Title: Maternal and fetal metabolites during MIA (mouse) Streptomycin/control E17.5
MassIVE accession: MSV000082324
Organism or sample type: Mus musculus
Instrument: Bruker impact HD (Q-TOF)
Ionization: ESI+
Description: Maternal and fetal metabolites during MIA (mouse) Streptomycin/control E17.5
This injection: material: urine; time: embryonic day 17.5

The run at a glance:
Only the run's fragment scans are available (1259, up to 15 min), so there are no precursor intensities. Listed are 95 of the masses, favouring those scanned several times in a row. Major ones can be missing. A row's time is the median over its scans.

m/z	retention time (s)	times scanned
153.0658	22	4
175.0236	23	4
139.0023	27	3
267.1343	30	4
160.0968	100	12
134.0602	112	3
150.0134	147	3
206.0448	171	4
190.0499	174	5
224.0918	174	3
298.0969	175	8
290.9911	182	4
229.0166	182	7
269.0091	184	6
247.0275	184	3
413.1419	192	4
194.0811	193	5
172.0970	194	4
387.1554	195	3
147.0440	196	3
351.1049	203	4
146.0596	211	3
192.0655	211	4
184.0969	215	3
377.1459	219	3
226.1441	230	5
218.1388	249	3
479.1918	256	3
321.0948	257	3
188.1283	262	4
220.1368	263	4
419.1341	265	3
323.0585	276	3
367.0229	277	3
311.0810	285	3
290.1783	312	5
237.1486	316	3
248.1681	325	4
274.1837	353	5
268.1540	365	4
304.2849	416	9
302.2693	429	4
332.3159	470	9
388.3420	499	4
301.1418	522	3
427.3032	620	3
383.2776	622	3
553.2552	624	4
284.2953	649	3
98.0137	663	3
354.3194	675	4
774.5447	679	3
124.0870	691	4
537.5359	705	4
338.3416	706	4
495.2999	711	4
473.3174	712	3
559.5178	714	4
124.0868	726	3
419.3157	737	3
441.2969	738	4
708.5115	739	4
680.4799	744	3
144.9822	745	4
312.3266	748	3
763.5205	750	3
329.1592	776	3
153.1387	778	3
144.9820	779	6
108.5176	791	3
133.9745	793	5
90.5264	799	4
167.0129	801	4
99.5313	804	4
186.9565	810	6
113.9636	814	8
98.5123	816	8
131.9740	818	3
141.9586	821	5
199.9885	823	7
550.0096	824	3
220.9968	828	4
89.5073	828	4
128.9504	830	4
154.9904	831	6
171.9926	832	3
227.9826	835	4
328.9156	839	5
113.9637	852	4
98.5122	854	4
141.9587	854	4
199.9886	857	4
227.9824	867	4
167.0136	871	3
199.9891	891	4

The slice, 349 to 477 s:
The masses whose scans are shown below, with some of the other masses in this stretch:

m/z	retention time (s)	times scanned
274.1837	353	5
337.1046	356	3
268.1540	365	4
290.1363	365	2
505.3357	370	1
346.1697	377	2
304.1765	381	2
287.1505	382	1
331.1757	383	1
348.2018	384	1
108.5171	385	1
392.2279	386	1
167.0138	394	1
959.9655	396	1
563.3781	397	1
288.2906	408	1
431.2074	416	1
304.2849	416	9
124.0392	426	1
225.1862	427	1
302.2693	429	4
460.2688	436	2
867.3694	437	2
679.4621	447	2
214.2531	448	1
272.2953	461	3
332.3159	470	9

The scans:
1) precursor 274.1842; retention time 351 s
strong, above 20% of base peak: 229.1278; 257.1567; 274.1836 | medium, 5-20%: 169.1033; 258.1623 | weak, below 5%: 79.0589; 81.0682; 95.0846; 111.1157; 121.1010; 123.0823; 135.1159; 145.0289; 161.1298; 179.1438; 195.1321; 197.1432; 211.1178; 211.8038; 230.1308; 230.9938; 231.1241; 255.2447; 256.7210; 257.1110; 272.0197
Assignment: Best ion formula, uncertain: C14H28NO2S+. Confidence 0.61.
Peaks: 274.1836 = C14H28NO2S+ precursor | 257.1567 = C14H25O2S+ | 229.1278 = C12H21O2S+ | 95.0846 = C7H11+

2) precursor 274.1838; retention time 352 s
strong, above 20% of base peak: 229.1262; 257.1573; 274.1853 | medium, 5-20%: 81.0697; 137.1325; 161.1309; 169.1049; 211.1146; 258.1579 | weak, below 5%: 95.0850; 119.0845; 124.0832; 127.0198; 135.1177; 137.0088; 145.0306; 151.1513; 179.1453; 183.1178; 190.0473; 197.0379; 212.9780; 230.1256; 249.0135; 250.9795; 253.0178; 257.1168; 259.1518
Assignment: Best ion formula, uncertain: C14H28NO2S+. Confidence 0.61.
Peaks: 274.1853 = C14H28NO2S+ precursor | 257.1573 = C14H25O2S+ | 229.1262 = C12H21O2S+ | 211.1146 = C12H19OS+ | 169.1049 = C10H17S+ | 137.1325 = C10H17+ | 95.0850 = C7H11+ | 81.0697 = C6H9+

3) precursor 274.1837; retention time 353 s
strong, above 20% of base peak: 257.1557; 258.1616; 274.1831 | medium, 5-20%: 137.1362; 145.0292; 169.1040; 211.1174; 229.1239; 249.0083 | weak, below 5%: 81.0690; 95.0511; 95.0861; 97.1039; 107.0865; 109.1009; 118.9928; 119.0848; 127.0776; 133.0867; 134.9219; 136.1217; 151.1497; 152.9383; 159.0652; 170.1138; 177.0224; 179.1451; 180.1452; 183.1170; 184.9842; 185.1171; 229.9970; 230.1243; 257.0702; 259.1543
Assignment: Best ion formula, uncertain: C14H28NO2S+. A better scan would help confirm this. Confidence 0.76.
Peaks: 274.1831 = C14H28NO2S+ precursor | 257.1557 = C14H25O2S+ | 169.1040 = C10H17S+ | 151.1497 = C11H19+

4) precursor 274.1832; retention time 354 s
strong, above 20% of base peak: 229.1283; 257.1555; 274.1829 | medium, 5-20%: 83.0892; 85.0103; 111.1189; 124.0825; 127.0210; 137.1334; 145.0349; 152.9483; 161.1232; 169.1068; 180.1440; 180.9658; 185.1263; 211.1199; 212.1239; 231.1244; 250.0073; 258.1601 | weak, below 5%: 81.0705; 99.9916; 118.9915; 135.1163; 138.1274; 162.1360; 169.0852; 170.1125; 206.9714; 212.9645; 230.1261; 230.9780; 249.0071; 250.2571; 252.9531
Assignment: Best ion formula, uncertain: C14H28NO2S+. A better scan would help confirm this. Confidence 0.76.
Peaks: 274.1829 = C14H28NO2S+ precursor | 257.1555 = C14H25O2S+ | 137.1334 = C10H17+ | 127.0210 = C6H7OS+ | 85.0103 = C4H5S+ | 81.0705 = C6H9+

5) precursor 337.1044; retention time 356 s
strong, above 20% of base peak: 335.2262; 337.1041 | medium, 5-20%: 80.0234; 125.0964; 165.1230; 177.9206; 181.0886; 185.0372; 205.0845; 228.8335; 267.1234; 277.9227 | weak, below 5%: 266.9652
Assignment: Unknown.

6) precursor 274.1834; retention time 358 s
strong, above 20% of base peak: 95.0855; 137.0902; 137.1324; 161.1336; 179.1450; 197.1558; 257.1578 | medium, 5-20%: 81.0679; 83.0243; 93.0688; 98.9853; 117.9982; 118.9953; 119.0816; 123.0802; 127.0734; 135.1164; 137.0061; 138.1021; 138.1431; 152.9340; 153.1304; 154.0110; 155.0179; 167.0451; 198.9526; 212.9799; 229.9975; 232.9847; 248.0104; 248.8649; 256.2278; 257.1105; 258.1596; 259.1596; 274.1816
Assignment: Best ion formula, uncertain: C14H28NO2S+. Confidence 0.78.
Peaks: 274.1816 = C14H28NO2S+ precursor | 257.1578 = C14H25O2S+ | 179.1450 = C12H19O+ | 161.1336 = C12H17+ | 137.1324 = C10H17+ | 135.1164 = C10H15+ | 123.0802 = C8H11O+ | 95.0855 = C7H11+ | 93.0688 = C7H9+

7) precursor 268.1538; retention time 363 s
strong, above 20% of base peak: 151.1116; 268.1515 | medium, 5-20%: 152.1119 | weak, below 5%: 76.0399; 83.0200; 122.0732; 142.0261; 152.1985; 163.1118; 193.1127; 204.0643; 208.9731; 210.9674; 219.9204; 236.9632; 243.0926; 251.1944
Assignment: Best ion formula, uncertain: C14H22NO4+. A better scan would help confirm this. Confidence 0.77.
Peaks: 151.1116 = C10H15O+

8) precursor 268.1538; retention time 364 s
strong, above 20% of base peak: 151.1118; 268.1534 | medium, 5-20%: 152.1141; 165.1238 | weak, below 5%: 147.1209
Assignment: Best ion formula, uncertain: C14H22NO4+. A better scan would help confirm this. Confidence 0.77.
Peaks: 268.1534 = C14H22NO4+ precursor | 151.1118 = C10H15O+

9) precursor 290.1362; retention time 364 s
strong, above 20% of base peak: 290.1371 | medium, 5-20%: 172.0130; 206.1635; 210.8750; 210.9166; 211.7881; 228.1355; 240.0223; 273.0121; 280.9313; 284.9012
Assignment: Best ion formula, uncertain: C14H21NNaO4+. This ion alone may not settle the call.

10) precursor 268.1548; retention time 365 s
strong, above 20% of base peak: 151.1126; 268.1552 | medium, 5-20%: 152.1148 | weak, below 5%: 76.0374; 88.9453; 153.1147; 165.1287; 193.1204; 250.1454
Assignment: Best ion formula, uncertain: C14H22NO4+. A better scan would help confirm this. Confidence 0.77.
Peaks: 268.1552 = C14H22NO4+ precursor | 151.1126 = C10H15O+

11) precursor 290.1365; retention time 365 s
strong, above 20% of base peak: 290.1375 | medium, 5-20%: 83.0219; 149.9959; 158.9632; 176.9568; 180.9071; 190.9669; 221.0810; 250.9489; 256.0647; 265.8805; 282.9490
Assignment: Best ion formula, uncertain: C14H21NNaO4+. This ion alone may not settle the call.

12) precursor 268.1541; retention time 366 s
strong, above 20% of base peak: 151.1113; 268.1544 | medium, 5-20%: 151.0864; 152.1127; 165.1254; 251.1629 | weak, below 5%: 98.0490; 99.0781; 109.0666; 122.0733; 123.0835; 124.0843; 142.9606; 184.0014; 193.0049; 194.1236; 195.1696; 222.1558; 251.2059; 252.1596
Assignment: Best ion formula, uncertain: C14H22NO4+. A better scan would help confirm this. Confidence 0.77.
Peaks: 268.1544 = C14H22NO4+ precursor | 151.1113 = C10H15O+

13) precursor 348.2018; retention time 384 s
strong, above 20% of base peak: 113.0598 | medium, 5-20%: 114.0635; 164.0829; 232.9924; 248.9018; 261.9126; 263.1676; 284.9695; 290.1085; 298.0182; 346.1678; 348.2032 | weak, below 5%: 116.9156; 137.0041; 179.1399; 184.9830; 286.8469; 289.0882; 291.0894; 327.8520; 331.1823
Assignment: Tentatively Tetraethylene glycol dimethacrylate, C=C(C)C(=O)OCCOCCOCCOCCOC(=O)C(=C)C (C16H26O7, [M+NH4]+). Confidence 0.55.
Peaks: 348.2032 = C16H30NO7+ precursor | 113.0598 = C6H9O2+

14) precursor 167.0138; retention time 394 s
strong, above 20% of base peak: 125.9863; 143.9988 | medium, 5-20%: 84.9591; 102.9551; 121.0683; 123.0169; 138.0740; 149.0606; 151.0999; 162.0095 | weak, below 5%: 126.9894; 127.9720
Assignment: Probably not a sample metabolite as such: calcium adduct ion, CaC5H7N2O2+. Confidence 0.86.

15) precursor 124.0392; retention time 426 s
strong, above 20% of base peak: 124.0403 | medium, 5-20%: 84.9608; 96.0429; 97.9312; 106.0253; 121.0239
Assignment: Best ion formula, uncertain: C6H6NO2+.

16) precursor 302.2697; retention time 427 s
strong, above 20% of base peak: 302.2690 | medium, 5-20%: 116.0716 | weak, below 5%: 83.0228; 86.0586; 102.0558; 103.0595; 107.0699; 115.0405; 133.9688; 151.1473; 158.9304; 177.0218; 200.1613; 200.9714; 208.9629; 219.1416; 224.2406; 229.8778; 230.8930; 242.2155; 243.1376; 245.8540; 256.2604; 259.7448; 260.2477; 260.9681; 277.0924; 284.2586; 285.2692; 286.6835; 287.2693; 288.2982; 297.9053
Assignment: Best ion formula, uncertain: C17H36NO3+.

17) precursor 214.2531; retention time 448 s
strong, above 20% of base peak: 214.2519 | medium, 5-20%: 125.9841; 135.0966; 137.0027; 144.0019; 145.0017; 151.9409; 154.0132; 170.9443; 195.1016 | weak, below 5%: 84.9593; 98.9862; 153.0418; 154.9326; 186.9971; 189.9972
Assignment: Best ion formula, uncertain: C14H32N+.

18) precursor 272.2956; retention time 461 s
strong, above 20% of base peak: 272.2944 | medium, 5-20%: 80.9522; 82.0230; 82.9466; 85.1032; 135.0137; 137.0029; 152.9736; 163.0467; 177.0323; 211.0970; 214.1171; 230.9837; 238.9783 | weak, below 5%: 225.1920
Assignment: Best ion formula, uncertain: C17H38NO+. A better scan would help confirm this.

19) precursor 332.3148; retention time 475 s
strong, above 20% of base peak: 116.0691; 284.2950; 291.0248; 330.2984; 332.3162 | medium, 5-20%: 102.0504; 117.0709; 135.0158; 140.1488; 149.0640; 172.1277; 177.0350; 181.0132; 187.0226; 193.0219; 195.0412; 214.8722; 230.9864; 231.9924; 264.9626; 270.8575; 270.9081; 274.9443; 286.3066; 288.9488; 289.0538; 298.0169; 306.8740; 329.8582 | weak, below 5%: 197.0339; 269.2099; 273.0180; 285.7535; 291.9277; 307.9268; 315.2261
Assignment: Best ion formula, uncertain: C19H42NO3+. A better scan would help confirm this.

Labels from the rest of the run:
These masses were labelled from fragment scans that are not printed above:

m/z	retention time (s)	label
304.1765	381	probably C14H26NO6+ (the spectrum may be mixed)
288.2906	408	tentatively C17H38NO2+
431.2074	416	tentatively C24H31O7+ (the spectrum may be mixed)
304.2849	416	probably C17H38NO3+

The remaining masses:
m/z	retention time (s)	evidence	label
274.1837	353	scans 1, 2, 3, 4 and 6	tentatively C14H28NO2S+
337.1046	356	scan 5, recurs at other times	unassigned (perhaps background, or a peak's tail)
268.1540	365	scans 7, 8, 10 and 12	tentatively C14H22NO4+
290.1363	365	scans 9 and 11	tentatively C14H21NNaO4+
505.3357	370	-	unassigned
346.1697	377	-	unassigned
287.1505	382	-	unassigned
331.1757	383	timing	probably [M+H]+ of the molecule that gives 348.2018 (tentatively Tetraethylene glycol dimethacrylate), usually a lab contaminant
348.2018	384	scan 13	tentatively Tetraethylene glycol dimethacrylate, C16H26O7 [M+NH4]+, usually a lab contaminant
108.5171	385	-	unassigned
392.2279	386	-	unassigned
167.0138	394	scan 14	probably a calcium adduct ion
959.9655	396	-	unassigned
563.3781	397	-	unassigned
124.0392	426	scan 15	tentatively C6H6NO2+
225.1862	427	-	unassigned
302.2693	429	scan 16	tentatively C17H36NO3+
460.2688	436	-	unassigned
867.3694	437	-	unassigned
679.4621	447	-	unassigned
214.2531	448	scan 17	tentatively C14H32N+
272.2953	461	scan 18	tentatively C17H38NO+
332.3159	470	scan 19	tentatively C19H42NO3+

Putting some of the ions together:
- At 384 s, 2 masses probably come from one molecule, tentatively Tetraethylene glycol dimethacrylate (C16H26O7), usually a lab contaminant: 348.2018 [M+NH4]+ and 331.1757 [M+H]+.